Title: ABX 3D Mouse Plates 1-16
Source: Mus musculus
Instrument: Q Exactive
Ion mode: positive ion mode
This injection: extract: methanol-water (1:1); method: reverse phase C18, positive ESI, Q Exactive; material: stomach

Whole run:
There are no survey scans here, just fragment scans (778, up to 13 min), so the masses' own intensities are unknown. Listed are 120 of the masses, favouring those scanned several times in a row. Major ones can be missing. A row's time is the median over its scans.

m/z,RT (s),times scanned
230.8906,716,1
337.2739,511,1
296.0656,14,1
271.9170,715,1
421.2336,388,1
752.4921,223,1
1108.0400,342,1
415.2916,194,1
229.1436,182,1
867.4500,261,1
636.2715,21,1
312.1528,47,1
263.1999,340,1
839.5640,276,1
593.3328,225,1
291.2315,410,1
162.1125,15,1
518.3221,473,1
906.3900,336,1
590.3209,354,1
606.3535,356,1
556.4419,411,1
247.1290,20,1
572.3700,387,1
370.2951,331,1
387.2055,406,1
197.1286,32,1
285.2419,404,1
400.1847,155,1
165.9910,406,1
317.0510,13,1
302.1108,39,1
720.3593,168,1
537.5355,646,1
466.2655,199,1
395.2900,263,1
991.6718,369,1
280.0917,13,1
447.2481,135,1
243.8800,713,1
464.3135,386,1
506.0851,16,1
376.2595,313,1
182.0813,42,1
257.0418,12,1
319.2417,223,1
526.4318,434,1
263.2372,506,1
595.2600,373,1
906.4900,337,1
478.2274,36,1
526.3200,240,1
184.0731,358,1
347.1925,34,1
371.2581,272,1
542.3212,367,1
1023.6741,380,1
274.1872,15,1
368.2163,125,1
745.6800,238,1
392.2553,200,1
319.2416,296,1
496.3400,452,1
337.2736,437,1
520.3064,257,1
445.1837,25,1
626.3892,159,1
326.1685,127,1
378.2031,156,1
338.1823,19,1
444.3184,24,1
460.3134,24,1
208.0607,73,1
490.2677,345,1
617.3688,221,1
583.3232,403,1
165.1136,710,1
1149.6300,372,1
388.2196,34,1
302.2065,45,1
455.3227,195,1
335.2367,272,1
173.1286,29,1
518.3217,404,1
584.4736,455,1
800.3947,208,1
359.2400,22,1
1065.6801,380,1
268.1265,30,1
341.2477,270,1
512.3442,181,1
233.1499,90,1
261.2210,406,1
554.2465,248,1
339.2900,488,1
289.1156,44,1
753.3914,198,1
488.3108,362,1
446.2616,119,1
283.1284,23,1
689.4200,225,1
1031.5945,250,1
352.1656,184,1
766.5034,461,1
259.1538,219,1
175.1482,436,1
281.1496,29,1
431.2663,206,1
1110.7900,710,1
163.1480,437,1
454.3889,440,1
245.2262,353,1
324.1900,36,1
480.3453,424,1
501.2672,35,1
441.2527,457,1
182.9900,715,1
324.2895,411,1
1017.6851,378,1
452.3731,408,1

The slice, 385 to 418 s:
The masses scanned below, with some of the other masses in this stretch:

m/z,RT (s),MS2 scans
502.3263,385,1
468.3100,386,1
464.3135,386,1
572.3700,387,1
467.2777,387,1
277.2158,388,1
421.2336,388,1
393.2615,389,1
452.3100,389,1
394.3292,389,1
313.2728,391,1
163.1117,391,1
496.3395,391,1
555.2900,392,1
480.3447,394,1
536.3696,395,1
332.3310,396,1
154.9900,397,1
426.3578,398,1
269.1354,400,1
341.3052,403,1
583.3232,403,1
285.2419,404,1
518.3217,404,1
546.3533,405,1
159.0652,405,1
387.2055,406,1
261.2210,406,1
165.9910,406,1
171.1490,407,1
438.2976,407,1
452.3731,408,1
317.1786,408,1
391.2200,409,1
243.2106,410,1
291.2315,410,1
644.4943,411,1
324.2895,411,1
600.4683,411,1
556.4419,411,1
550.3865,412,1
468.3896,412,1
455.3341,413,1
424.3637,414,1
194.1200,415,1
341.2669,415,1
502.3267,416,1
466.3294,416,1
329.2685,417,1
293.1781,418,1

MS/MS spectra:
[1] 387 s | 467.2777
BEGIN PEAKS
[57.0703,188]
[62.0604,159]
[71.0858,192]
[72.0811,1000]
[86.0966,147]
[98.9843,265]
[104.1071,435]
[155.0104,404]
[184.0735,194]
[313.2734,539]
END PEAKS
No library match. Formula: undetermined. Small ions: 104.1071 C5H14NO+, 86.0966 C5H12N+, 72.0811 C4H10N+, 71.0858 C5H11+, 62.0604 C2H8NO+, 57.0703 C4H9+. Possible markers: 104.1071 (choline).

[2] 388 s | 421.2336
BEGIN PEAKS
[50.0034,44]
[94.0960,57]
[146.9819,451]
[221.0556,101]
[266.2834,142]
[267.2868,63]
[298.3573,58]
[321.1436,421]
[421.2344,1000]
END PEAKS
[M+Na]+ of C18H39O7P; best candidate, uncertain: Tri(butoxyethyl)phosphate, CCCCOCCOP(=O)(OCCOCCCC)OCCOCCCC.
Possible structures for C18H39O7P [M+Na]+ (probability): 51% Tri(butoxyethyl)phosphate, CCCCOCCOP(=O)(OCCOCCCC)OCCOCCCC; 19% tris[2-(2-methylpropoxy)ethyl] phosphate, CC(C)COCCOP(=O)(OCCOCC(C)C)OCCOCC(C)C; 4% tris[2-[(2-methylpropan-2-yl)oxy]ethyl] phosphate, CC(C)(C)OCCOP(=O)(OCCOC(C)(C)C)OCCOC(C)(C)C; 3% tris[1-(2-methylpropoxy)ethyl] phosphate, CC(C)COC(C)OP(=O)(OC(C)OCC(C)C)OC(C)OCC(C)C; 23% other
Peak formulas, by exact mass: 146.9819 C2H5NaO4P+; 221.0556 C6H15NaO5P+; 321.1436 C12H27NaO6P+ loss of C6H12O; 421.2344 precursor

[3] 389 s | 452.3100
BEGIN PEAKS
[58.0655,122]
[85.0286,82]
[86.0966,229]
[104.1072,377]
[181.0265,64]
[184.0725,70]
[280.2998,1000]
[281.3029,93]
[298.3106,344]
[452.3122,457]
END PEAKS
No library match. Formula: undetermined. Small ions: 104.1072 C5H14NO+, 86.0966 C5H12N+, 85.0286 C4H5O2+, 58.0655 C3H8N+. Possible markers: 104.1072 (choline).

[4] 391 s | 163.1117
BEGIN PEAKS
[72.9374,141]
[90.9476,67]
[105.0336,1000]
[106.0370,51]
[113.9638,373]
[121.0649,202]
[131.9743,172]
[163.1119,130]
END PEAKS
Tentative composition C11H15O+.
Possible structures for C11H14O [M+H]+ (probability): 34% 4'-Isopropylacetophenone, CC(=O)c1ccc(C(C)C)cc1; 66% other
Peak formulas, by exact mass: 105.0336 C7H5O+ loss of C4H10; 121.0649 C8H9O+ loss of C3H6; 163.1119 precursor

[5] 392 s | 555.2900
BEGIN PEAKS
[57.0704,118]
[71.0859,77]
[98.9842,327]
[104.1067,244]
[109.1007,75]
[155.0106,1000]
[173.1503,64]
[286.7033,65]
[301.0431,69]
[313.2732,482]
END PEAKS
Tentatively the lipid LPI 16:0 (C25H49O12P, [M+H-H2O]+).
Peak formulas, by exact mass: 57.0704 C4H9+; 71.0859 C5H11+; 98.9842 H4O4P+; 109.1007 C8H13+; 155.0106 C3H8O5P+; 313.2732 C19H37O3+

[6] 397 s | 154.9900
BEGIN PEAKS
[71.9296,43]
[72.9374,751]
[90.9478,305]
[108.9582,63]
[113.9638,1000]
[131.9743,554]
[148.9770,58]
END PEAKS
Likely inorganic or metal-containing ion.

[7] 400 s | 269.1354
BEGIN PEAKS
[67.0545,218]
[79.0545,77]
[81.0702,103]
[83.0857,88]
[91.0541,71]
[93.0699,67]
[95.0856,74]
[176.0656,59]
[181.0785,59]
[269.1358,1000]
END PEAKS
C12H22NaO5+; most likely C12H22O5 as [M+Na]+. No structure assigned. This scan alone may not settle the call.
Peak formulas, by exact mass: 67.0545 C5H7+; 79.0545 C6H7+; 81.0702 C6H9+ loss of C6H13NaO5; 83.0857 C6H11+ loss of C6H11NaO5; 91.0541 C7H7+; 93.0699 C7H9+; 95.0856 C7H11+ loss of C5H11NaO5; 269.1358 precursor

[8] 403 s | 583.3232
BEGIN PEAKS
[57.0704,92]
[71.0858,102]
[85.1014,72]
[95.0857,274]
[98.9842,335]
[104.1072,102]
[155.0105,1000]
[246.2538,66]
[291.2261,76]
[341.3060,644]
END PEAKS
Likely the lipid LPI 18:0 (C27H53O12P, [M+H-H2O]+).
Peak formulas, by exact mass: 57.0704 C4H9+; 71.0858 C5H11+; 85.1014 C6H13+; 95.0857 C7H11+; 98.9842 H4O4P+; 155.0105 C3H8O5P+; 341.3060 C21H41O3+

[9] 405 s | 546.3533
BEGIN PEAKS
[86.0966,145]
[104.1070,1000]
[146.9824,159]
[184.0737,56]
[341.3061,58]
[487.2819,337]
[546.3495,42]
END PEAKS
C26H54NNaO7P+; most likely C26H54NO7P as [M+Na]+. No structure assigned.
Peak formulas, by exact mass: 86.0966 C5H12N+; 104.1070 C5H14NO+; 146.9824 C2H5NaO4P+; 341.3061 C21H41O3+; 487.2819 C23H45NaO7P+ loss of C3H9N; 546.3495 precursor

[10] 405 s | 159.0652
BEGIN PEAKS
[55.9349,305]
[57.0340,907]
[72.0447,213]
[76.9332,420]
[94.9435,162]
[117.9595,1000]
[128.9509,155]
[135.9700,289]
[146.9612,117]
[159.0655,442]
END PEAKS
C7H11O4+; most likely C7H10O4 as [M+H]+. No structure assigned.

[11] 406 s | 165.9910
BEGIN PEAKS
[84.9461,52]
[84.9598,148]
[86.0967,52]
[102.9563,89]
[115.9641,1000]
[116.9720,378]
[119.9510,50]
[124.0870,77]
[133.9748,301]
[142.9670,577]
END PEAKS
Likely inorganic or metal-containing ion.

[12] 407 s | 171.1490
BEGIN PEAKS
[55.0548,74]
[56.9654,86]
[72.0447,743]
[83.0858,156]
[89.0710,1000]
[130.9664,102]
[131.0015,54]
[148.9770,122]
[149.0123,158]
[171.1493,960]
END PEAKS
C9H19N2O+; most likely C9H18N2O as [M+H]+. No structure assigned.
Possible structures for C9H18N2O [M+H]+ (probability): 27% 3-Cyclohexyl-1,1-dimethylurea, CN(C)C(=O)NC1CCCCC1; 73% other
Peak formulas, by exact mass: 55.0548 C4H7+ loss of C5H12N2O; 72.0447 C3H6NO+ loss of C6H13N; 83.0858 C6H11+ loss of C3H8N2O; 89.0710 C3H9N2O+ loss of C6H10; 171.1493 precursor

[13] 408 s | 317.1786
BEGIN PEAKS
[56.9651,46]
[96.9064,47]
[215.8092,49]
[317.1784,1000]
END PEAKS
Tentative composition C17H25N4S+. This scan alone may not settle the call.

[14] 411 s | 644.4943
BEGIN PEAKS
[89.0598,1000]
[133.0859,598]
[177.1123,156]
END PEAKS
C32H70NO11+; most likely C32H66O11 as [M+NH4]+. No structure assigned.
Possible structures for C32H66O11 [M+NH4]+ (probability): 37% CCCCCCCCCCCCOCCOCCOCCOCCOCCOCCOCCOCCOCCOCCO; 6% CC(C)CC(C)CC(CC(C)C)OCCOCCOCCOCCOCCOCCOCCOCCOCCOCCO; 4% CCCCCCCCCCC(C)OCCOCCOCCOCCOCCOCCOCCOCCOCCOCCO (in silico); 53% other
Peak formulas, by exact mass: 89.0598 C4H9O2+; 133.0859 C6H13O3+; 177.1123 C8H17O4+

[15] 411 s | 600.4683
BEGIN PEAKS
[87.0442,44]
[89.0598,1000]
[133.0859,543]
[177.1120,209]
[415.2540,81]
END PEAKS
Likely Polidocanol, CCCCCCCCCCCCOCCOCCOCCOCCOCCOCCOCCOCCOCCO or a close isomer (C30H62O10, [M+NH4]+).
Peak formulas, by exact mass: 87.0442 C4H7O2+; 89.0598 C4H9O2+; 133.0859 C6H13O3+; 177.1120 C8H17O4+; 415.2540 C18H39O10+ loss of C12H27N

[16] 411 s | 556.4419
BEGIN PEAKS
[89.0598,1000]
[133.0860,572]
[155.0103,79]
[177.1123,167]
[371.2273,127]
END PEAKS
Likely Octaethylene glycol monododecyl ether, CCCCCCCCCCCCOCCOCCOCCOCCOCCOCCOCCOCCO or a close isomer (C28H58O9, [M+NH4]+).
Peak formulas, by exact mass: 89.0598 C4H9O2+; 133.0860 C6H13O3+; 177.1123 C8H17O4+; 371.2273 C16H35O9+ loss of C12H27N

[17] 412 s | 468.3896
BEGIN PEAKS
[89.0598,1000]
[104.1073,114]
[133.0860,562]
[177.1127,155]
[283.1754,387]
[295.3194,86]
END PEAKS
C24H54NO7+; most likely C24H50O7 as [M+NH4]+. No structure assigned. Class: Organooxygen compounds.
Possible structures for C24H50O7 [M+NH4]+ (probability): 15% Hexaethylene glycol monododecyl ether, CCCCCCCCCCCCOCCOCCOCCOCCOCCOCCO; 5% CCCCCCCCCCC(C)OCCOCCOCCOCCOCCOCCO (in silico); 4% CCCCCCCC(CCCC)OCCOCCOCCOCCOCCOCCO; 76% other
Peak formulas, by exact mass: 283.1754 C12H27O7+ loss of C12H27N

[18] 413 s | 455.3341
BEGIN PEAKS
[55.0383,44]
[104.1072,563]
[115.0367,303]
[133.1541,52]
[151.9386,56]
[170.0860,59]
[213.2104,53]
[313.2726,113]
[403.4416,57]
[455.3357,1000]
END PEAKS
Tentative composition C24H48NaO6+. This scan alone may not settle the call.

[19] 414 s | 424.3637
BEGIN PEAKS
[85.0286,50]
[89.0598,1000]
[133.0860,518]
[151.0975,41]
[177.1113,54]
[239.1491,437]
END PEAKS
Likely Laureth-5, CCCCCCCCCCCCOCCOCCOCCOCCOCCO or a close isomer (C22H46O6, [M+NH4]+).
Possible structures for C22H46O6 [M+NH4]+ (probability): 49% Laureth-5, CCCCCCCCCCCCOCCOCCOCCOCCOCCO; 17% CCCCCCCCCCC(C)OCCOCCOCCOCCOCCO; 9% CCCCCCCCCC(CC)OCCOCCOCCOCCOCCO; 4% CCCCCCCC(CCCC)OCCOCCOCCOCCOCCO; 21% other
Peak formulas, by exact mass: 85.0286 C4H5O2+; 151.0975 C6H15O4+; 239.1491 C10H23O6+ loss of C12H27N

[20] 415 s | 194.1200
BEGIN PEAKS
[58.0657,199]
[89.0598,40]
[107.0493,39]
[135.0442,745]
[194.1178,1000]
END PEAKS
C11H16NO2+; most likely C11H15NO2 as [M+H]+. No structure assigned.
Possible structures for C11H15NO2 [M+H]+ (probability): 20% Butyl 4-aminobenzoate, CCCCOC(=O)c1ccc(N)cc1; 4% pentyl pyridine-4-carboxylate, CCCCCOC(=O)c1ccncc1; 76% other
Peak formulas, by exact mass: 58.0657 C3H8N+ loss of C8H8O2; 107.0493 C7H7O+ loss of C4H9NO; 135.0442 C8H7O2+ loss of C3H9N; 194.1178 precursor

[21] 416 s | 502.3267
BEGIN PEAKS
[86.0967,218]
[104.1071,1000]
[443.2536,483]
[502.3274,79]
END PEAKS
C24H50NNaO6P+; most likely C24H50NO6P as [M+Na]+. No structure assigned.
Peak formulas, by exact mass: 86.0967 C5H12N+; 104.1071 C5H14NO+; 443.2536 C21H41NaO6P+ loss of C3H9N; 502.3274 precursor

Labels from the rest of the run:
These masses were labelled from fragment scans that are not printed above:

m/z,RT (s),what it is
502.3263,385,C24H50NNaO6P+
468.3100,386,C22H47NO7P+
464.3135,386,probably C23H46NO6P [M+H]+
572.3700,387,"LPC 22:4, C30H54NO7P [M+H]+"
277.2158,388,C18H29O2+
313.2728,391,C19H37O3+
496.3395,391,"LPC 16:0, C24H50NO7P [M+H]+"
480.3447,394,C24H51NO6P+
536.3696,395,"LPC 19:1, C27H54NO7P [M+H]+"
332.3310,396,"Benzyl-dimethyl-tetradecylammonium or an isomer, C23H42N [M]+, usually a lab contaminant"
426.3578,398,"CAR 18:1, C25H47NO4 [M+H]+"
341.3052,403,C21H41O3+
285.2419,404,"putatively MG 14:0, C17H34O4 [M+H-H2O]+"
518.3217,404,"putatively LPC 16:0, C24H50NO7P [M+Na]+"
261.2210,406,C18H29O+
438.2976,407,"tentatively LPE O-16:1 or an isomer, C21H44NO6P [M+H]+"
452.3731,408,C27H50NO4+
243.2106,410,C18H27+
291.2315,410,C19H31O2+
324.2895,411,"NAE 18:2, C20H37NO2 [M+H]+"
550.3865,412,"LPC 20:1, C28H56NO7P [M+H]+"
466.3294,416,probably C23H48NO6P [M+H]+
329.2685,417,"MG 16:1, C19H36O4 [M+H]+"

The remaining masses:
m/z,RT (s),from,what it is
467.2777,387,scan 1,no label
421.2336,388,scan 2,"tentatively Tri(butoxyethyl)phosphate, C18H39O7P [M+Na]+, usually a lab contaminant"
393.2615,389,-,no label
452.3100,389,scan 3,no label
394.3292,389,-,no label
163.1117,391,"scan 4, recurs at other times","tentatively C11H15O+ (perhaps background, or a peak's tail)"
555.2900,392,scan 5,"tentatively LPI 16:0, C25H49O12P [M+H-H2O]+"
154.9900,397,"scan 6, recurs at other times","probably an inorganic or metal-containing ion (perhaps background, or a peak's tail)"
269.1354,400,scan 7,probably C12H22O5 [M+Na]+
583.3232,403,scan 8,"likely LPI 18:0, C27H53O12P [M+H-H2O]+"
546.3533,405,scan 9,probably C26H54NO7P [M+Na]+
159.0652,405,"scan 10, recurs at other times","probably C7H10O4 [M+H]+ (perhaps background, or a peak's tail)"
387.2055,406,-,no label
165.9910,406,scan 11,probably an inorganic or metal-containing ion
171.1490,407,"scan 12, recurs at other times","probably C9H18N2O [M+H]+ (perhaps background, or a peak's tail)"
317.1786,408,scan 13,tentatively C17H25N4S+
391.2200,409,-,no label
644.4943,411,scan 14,"probably C32H66O11 [M+NH4]+, in a PEG-type series, so probably a contaminant"
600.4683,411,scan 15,"likely Polidocanol or an isomer, C30H62O10 [M+NH4]+, usually a lab contaminant"
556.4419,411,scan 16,"likely Octaethylene glycol monododecyl ether or an isomer, C28H58O9 [M+NH4]+, usually a lab contaminant"
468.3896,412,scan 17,"probably C24H50O7 [M+NH4]+, in a PEG-type series, so probably a contaminant"
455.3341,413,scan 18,tentatively C24H48NaO6+
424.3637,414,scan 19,"likely Laureth-5 or an isomer, C22H46O6 [M+NH4]+, usually a lab contaminant"
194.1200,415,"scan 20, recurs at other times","probably C11H15NO2 [M+H]+ (perhaps background, or a peak's tail)"
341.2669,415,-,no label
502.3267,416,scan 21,probably C24H50NO6P [M+Na]+
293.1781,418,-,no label